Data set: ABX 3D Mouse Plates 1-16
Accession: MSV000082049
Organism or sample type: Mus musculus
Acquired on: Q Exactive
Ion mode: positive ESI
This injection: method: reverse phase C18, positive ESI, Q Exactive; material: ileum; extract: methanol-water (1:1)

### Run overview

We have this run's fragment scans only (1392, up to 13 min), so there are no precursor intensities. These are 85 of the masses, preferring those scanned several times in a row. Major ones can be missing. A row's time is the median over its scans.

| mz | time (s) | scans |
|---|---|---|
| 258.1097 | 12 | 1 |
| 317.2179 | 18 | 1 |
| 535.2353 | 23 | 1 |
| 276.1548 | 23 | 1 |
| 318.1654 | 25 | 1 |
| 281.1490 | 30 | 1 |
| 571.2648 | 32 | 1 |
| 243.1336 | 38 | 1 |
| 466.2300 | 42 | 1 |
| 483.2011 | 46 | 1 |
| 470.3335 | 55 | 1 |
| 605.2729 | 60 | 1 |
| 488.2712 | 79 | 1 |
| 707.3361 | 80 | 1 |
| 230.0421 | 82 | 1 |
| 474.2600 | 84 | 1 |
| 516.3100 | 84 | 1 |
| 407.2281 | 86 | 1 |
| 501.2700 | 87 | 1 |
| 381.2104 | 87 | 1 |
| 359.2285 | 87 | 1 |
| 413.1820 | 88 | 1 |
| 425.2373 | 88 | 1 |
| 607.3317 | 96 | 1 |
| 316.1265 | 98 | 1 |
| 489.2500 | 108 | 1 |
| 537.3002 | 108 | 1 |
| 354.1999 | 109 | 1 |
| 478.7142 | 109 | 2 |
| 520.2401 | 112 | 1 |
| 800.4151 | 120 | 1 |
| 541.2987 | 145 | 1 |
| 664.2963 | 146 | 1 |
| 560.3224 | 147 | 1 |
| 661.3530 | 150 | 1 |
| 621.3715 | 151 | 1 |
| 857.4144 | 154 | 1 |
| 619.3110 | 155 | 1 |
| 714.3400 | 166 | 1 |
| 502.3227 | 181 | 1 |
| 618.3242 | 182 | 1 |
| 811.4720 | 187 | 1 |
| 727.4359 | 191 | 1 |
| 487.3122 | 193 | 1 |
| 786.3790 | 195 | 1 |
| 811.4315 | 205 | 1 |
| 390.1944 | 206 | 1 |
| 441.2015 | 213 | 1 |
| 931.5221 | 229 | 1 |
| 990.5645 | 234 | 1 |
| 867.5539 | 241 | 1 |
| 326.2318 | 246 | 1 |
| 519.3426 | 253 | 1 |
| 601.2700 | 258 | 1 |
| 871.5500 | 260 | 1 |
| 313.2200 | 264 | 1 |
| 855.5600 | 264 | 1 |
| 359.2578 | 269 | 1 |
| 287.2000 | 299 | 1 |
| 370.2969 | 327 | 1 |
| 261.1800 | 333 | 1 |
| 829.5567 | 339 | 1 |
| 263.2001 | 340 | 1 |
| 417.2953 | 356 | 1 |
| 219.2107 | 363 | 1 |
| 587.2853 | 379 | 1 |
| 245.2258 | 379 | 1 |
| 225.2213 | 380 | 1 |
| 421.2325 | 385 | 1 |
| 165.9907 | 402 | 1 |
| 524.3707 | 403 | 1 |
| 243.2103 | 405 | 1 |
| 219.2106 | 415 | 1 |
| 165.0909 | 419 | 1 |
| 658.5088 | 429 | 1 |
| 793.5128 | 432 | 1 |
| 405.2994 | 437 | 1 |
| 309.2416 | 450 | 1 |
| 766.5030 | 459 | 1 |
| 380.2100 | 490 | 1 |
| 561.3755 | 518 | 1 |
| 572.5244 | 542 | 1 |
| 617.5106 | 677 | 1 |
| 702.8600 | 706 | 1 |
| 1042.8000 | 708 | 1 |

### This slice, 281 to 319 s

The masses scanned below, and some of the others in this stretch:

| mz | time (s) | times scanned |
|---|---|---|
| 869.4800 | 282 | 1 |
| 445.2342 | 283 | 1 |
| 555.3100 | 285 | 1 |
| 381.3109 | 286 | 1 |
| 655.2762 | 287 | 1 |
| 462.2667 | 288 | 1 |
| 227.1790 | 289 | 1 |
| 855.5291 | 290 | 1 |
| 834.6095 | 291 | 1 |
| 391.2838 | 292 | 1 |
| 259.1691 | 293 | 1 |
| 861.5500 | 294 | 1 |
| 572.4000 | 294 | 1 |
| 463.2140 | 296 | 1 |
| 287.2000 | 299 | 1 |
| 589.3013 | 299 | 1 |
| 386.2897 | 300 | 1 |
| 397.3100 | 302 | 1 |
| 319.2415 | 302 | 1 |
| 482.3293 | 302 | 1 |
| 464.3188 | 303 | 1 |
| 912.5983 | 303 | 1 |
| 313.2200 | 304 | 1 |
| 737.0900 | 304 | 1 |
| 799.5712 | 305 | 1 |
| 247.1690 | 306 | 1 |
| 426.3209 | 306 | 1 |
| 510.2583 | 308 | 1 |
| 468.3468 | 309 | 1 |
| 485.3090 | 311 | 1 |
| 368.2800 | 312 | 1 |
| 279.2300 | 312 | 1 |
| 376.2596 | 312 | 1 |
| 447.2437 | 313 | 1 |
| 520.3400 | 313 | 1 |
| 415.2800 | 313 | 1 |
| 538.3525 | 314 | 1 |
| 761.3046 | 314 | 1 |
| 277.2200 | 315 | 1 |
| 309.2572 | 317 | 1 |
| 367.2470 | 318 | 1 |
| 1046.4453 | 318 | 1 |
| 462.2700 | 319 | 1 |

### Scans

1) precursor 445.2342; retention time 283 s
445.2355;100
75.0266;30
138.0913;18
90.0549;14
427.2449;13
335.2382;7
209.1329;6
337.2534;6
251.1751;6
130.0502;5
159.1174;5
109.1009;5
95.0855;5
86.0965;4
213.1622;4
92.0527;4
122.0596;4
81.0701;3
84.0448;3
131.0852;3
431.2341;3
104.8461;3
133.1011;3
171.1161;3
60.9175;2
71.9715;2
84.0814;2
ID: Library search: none. No formula scored well. Low-mass fragments fit 171.1161 C13H15+, 159.1174 C12H15+, 138.0913 C8H12NO+, 133.1011 C10H13+, 131.0852 C10H11+, 130.0502 C5H8NO3+, 109.1009 C8H13+, 95.0855 C7H11+, 90.0549 C3H8NO2+, 86.0965 C5H12N+, 84.0814 C5H10N+, 84.0448 C4H6NO+, 81.0701 C6H9+.

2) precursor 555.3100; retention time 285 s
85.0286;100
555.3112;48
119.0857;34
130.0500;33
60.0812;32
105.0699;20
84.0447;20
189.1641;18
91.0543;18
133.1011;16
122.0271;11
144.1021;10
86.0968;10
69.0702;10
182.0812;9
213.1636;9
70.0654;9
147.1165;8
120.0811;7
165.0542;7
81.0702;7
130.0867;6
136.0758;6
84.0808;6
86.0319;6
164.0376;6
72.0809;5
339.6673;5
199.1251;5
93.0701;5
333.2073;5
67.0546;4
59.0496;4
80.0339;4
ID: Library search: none. Tentative formulas, best first: C28H47N2O7S+, score 0.27. Low-mass fragments fit 147.1165 C11H15+, 144.1021 C7H14NO2+, 136.0758 C8H10NO+, 133.1011 C10H13+, 130.0867 C6H12NO2+, 130.0500 C5H8NO3+, 120.0811 C8H10N+, 119.0857 C9H11+, 105.0699 C8H9+, 93.0701 C7H9+, 91.0543 C7H7+, 86.0968 C5H12N+, 85.0286 C4H5O2+, 84.0808 C5H10N+, 84.0447 C4H6NO+, 81.0702 C6H9+, 72.0809 C4H10N+, 70.0654 C4H8N+, 69.0702 C5H9+, 60.0812 C3H10N+.

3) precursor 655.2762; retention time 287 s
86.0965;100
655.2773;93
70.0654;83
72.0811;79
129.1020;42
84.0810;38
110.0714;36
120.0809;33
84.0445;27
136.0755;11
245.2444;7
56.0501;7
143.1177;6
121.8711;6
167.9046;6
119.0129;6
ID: Best ion formula, uncertain: C36H39N4O8+. This scan alone may not settle the call.
Annotated peaks: 56.0501 C3H6N+; 70.0654 C4H8N+; 72.0811 C4H10N+; 84.0445 C4H6NO+; 84.0810 C5H10N+; 86.0965 C5H12N+; 110.0714 C5H8N3+; 120.0809 C8H10N+; 136.0755 C8H10NO+; 143.1177 C7H15N2O+; 655.2773 C36H39N4O8+ (precursor)

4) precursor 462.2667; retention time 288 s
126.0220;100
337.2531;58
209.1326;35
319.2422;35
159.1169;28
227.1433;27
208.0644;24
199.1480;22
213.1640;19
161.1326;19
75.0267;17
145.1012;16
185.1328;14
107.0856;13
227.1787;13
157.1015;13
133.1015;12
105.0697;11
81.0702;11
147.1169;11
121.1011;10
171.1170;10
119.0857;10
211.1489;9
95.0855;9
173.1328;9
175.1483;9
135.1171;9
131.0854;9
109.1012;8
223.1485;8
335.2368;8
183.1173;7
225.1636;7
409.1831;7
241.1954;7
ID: Best ion formula, uncertain: C26H40NO4S+.
Annotated peaks: 75.0267 C3H7S+; 81.0702 C6H9+; 95.0855 C7H11+; 105.0697 C8H9+; 107.0856 C8H11+; 109.1012 C8H13+; 119.0857 C9H11+; 121.1011 C9H13+; 126.0220 C2H8NO3S+; 131.0854 C10H11+; 133.1015 C10H13+; 135.1171 C10H15+; 145.1012 C11H13+; 147.1169 C11H15+; 157.1015 C12H13+; 159.1169 C12H15+; 161.1326 C12H17+; 171.1170 C13H15+; 173.1328 C13H17+; 175.1483 C13H19+; 183.1173 C14H15+; 185.1328 C14H17+; 199.1480 C15H19+; 208.0644 C7H14NO4S+; 209.1326 C16H17+; 211.1489 C16H19+; 213.1640 C16H21+; 223.1485 C17H19+; 225.1636 C17H21+; 227.1433 C16H19O+; 227.1787 C17H23+; 241.1954 C18H25+; 319.2422 C24H31+; 335.2368 C24H31O+; 337.2531 C24H33O+

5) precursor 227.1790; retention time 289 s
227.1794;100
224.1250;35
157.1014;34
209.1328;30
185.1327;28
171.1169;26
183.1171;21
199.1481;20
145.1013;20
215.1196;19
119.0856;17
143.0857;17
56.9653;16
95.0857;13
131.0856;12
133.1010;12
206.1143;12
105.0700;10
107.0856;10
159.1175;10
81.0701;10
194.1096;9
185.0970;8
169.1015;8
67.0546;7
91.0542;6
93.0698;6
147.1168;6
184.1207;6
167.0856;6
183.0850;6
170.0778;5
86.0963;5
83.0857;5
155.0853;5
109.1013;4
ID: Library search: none. No formula scored well. Losses from the precursor: C2H4 to 199.1481, C3H6 to 185.1327, C4H8 to 171.1169, C5H8 to 159.1175. Low-mass fragments fit 171.1169 C13H15+, 169.1015 C13H13+, 157.1014 C12H13+, 155.0853 C12H11+, 147.1168 C11H15+, 145.1013 C11H13+, 143.0857 C11H11+, 133.1010 C10H13+, 131.0856 C10H11+, 119.0856 C9H11+, 109.1013 C8H13+, 107.0856 C8H11+, 105.0700 C8H9+, 95.0857 C7H11+, 93.0698 C7H9+, 91.0542 C7H7+, 83.0857 C6H11+, 81.0701 C6H9+, 67.0546 C5H7+.

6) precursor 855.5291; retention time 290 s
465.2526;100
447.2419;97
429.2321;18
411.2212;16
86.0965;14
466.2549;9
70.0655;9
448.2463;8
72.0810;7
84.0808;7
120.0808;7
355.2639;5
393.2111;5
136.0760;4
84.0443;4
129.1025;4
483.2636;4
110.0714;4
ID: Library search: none. No formula scored well. Low-mass fragments fit 120.0808 C8H10N+, 86.0965 C5H12N+, 84.0808 C5H10N+, 72.0810 C4H10N+, 70.0655 C4H8N+.

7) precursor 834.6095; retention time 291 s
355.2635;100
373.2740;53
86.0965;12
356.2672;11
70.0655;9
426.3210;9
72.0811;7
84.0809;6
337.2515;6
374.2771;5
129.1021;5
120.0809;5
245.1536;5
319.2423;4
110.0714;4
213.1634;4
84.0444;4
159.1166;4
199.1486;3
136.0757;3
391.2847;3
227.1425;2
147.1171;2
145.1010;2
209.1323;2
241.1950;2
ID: Likely cholic acid, CC(CCC(=O)O)C1CCC2C3C(O)CC4CC(O)CCC4(C)C3CC(O)C12C or a close isomer (C24H40O5, [2M+NH4]+). Class: Steroids and steroid derivatives. Another ion of the same compound would help confirm this.
Annotated peaks: 70.0655 C4H8N+; 72.0811 C4H10N+; 84.0809 C5H10N+; 86.0965 C5H12N+; 120.0809 C8H10N+; 213.1634 C16H21+; 245.1536 C16H21O2+; 319.2423 C24H31+; 337.2515 C24H33O+; 355.2635 C24H35O2+; 373.2740 C24H37O3+; 426.3210 C24H44NO5+

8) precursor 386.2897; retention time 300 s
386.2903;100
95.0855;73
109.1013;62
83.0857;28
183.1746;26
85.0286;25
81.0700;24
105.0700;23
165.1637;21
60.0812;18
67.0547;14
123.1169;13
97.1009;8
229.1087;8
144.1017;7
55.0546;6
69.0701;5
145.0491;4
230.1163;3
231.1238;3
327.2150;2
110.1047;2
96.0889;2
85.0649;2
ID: Tentatively the lipid CAR 14:1;O (C21H39NO5, [M+H]+).
Annotated peaks: 55.0546 C4H7+; 60.0812 C3H10N+; 67.0547 C5H7+; 69.0701 C5H9+; 81.0700 C6H9+; 83.0857 C6H11+; 85.0286 C4H5O2+; 95.0855 C7H11+; 97.1009 C7H13+; 105.0700 C8H9+; 109.1013 C8H13+; 123.1169 C9H15+; 144.1017 C7H14NO2+; 145.0491 C6H9O4+; 165.1637 C12H21+; 183.1746 C12H23O+; 386.2903 C21H40NO5+ (precursor)

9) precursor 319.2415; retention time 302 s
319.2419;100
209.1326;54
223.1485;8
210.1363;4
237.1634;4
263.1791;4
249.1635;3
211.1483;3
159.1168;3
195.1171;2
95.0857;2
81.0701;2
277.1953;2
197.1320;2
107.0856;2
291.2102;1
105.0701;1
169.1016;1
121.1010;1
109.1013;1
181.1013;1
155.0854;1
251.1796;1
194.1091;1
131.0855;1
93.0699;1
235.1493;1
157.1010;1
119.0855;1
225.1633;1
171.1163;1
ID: Best ion formula, uncertain: C24H31+. This scan alone may not settle the call.
Annotated peaks: 159.1168 C12H15+; 209.1326 C16H17+; 211.1483 C16H19+; 223.1485 C17H19+ loss of C7H12; 237.1634 C18H21+ loss of C6H10; 249.1635 C19H21+ loss of C5H10; 263.1791 C20H23+ loss of C4H8; 319.2419 C24H31+ (precursor)

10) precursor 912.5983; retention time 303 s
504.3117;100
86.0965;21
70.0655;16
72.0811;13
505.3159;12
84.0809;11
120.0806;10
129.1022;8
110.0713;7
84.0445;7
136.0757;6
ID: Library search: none. No formula scored well. Low-mass fragments fit 136.0757 C8H10NO+, 120.0806 C8H10N+, 110.0713 C5H8N3+, 86.0965 C5H12N+, 84.0809 C5H10N+, 84.0445 C4H6NO+, 72.0811 C4H10N+, 70.0655 C4H8N+.

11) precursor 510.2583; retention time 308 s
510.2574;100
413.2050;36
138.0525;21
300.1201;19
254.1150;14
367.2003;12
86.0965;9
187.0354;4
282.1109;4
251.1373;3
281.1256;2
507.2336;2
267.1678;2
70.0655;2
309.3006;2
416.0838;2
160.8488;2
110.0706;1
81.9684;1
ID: C26H37N3NaO6+; most likely C26H37N3O6 as [M+Na]+. No structure assigned.
Annotated peaks: 70.0655 C4H8N+; 86.0965 C5H12N+; 138.0525 C5H9NNaO2+; 187.0354 C6H7N2O5+; 251.1373 C11H20N2NaO3+; 254.1150 C14H17NNaO2+; 267.1678 C12H24N2NaO3+; 281.1256 C15H18N2NaO2+; 282.1109 C15H17NNaO3+; 413.2050 C21H30N2NaO5+ loss of C5H7NO; 510.2574 C26H37N3NaO6+ (precursor)

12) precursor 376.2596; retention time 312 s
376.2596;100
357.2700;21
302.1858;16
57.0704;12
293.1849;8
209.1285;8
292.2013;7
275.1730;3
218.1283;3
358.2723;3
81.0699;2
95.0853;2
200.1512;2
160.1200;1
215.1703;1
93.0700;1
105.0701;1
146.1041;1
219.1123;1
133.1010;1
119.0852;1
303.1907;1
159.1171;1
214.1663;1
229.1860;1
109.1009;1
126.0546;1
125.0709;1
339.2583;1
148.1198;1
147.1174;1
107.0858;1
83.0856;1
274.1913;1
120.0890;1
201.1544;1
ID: Best ion formula, uncertain: C21H34N3O3+.
Annotated peaks: 57.0704 C4H9+; 81.0699 C6H9+; 93.0700 C7H9+; 95.0853 C7H11+; 105.0701 C8H9+; 209.1285 C11H17N2O2+; 218.1283 C12H16N3O+; 219.1123 C12H15N2O2+; 292.2013 C16H26N3O2+ loss of C5H8O; 293.1849 C16H25N2O3+ loss of C5H9N; 302.1858 C17H24N3O2+ loss of C4H10O; 376.2596 C21H34N3O3+ (precursor)

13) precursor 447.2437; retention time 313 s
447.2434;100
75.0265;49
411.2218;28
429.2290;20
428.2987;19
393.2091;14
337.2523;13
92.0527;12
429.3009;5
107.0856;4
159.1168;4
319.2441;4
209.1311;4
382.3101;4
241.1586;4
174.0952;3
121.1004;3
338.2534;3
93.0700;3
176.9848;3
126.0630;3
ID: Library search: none. No formula scored well. Losses from the precursor: 2 H2O to 411.2218. Low-mass fragments fit 159.1168 C12H15+, 107.0856 C8H11+, 93.0700 C7H9+.

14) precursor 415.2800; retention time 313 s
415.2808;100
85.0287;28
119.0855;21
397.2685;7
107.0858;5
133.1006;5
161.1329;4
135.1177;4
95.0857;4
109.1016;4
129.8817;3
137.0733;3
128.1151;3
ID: Best ion formula, uncertain: C21H39N2O6+.
Annotated peaks: 85.0287 C4H5O2+; 95.0857 C7H11+; 107.0858 C8H11+; 109.1016 C8H13+; 119.0855 C9H11+; 133.1006 C10H13+; 135.1177 C10H15+; 161.1329 C12H17+; 397.2685 C21H37N2O5+ loss of H2O; 415.2808 C21H39N2O6+ (precursor)

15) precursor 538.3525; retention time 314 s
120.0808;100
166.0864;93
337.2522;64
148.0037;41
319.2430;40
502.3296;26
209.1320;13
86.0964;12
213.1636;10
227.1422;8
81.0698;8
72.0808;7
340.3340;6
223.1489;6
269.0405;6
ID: Composition C33H48NO5+; not identified further. Class: Steroids and steroid derivatives.
Annotated peaks: 72.0808 C4H10N+; 81.0698 C6H9+; 86.0964 C5H12N+; 120.0808 C8H10N+; 166.0864 C9H12NO2+; 209.1320 C16H17+; 213.1636 C16H21+; 223.1489 C17H19+; 227.1422 C16H19O+; 319.2430 C24H31+; 337.2522 C24H33O+; 502.3296 C33H44NO3+ loss of 2 H2O

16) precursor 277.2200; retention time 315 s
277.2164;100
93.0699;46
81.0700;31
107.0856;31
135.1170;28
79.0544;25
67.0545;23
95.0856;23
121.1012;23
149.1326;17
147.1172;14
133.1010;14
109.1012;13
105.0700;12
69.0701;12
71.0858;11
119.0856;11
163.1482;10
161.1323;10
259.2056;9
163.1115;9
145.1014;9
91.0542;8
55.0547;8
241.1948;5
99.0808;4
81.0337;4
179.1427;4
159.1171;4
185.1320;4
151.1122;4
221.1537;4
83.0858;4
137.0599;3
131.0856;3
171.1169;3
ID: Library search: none. No formula scored well. Low-mass fragments fit 71.0858 C5H11+, 69.0701 C5H9+, 67.0545 C5H7+, 55.0547 C4H7+.

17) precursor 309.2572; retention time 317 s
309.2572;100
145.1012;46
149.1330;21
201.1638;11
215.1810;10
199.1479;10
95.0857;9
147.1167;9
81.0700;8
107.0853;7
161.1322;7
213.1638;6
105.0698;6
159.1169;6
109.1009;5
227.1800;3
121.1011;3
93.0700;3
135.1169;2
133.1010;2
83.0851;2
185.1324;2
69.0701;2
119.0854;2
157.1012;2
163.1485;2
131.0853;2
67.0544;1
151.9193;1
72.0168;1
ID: Composition C23H33+; not identified further. May be an in-source fragment.
Annotated peaks: 81.0700 C6H9+; 93.0700 C7H9+; 95.0857 C7H11+; 105.0698 C8H9+; 107.0853 C8H11+; 109.1009 C8H13+; 121.1011 C9H13+; 133.1010 C10H13+; 135.1169 C10H15+; 145.1012 C11H13+; 147.1167 C11H15+; 149.1330 C11H17+; 159.1169 C12H15+; 161.1322 C12H17+; 199.1479 C15H19+; 201.1638 C15H21+; 213.1638 C16H21+ loss of C7H12; 227.1800 C17H23+ loss of C6H10; 309.2572 C23H33+ (precursor)

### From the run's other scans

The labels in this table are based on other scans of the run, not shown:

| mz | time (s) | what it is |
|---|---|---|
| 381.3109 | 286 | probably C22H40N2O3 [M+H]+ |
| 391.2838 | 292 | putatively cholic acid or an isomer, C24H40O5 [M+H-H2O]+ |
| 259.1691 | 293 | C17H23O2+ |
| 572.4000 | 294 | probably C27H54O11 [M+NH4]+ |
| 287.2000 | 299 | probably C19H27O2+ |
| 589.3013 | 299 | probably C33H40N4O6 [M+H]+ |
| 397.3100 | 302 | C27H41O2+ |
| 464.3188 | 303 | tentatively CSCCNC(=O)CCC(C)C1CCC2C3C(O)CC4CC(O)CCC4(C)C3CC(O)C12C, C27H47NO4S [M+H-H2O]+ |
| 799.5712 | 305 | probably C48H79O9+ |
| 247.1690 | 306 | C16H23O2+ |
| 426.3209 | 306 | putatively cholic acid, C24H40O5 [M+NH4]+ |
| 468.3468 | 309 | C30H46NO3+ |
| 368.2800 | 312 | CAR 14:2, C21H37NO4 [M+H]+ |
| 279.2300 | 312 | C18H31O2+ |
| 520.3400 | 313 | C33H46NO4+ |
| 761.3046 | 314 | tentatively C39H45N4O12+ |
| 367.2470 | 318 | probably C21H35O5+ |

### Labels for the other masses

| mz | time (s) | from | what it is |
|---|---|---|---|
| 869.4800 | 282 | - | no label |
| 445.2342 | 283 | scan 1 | no label |
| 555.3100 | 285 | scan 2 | no label |
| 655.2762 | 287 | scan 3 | tentatively C36H39N4O8+ |
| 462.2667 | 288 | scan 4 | tentatively C26H40NO4S+ |
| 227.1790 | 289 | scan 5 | no label |
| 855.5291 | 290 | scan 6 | no label |
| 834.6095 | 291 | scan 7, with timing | probably [2M+NH4]+ of the molecule that gives 391.2838 (putatively cholic acid or an isomer) |
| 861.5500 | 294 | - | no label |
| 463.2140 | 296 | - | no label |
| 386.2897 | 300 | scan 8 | tentatively CAR 14:1;O, C21H39NO5 [M+H]+ |
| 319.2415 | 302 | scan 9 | tentatively C24H31+ |
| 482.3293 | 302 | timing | probably [M+H]+ of the molecule that gives 464.3188 (C27H47NO4S) |
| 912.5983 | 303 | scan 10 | no label |
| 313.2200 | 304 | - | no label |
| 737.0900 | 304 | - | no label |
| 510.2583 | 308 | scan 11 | probably C26H37N3O6 [M+Na]+ |
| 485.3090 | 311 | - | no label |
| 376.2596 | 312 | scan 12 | tentatively C21H34N3O3+ |
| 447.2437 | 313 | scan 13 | no label |
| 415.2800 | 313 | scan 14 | tentatively C21H39N2O6+ |
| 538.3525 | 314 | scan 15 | C33H48NO5+ |
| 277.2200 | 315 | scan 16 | no label |
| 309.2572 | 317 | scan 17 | probably C23H33+ |
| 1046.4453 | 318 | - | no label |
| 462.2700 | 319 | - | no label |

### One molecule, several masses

- At 292 s, 2 masses probably come from one molecule, putatively cholic acid or an isomer (C24H40O5): 391.2838 [M+H-H2O]+ and 834.6095 [2M+NH4]+.
- At 303 s, 2 masses probably come from one molecule, tentatively CSCCNC(=O)CCC(C)C1CCC2C3C(O)CC4CC(O)CCC4(C)C3CC(O)C12C (C27H47NO4S): 464.3188 [M+H-H2O]+ and 482.3293 [M+H]+.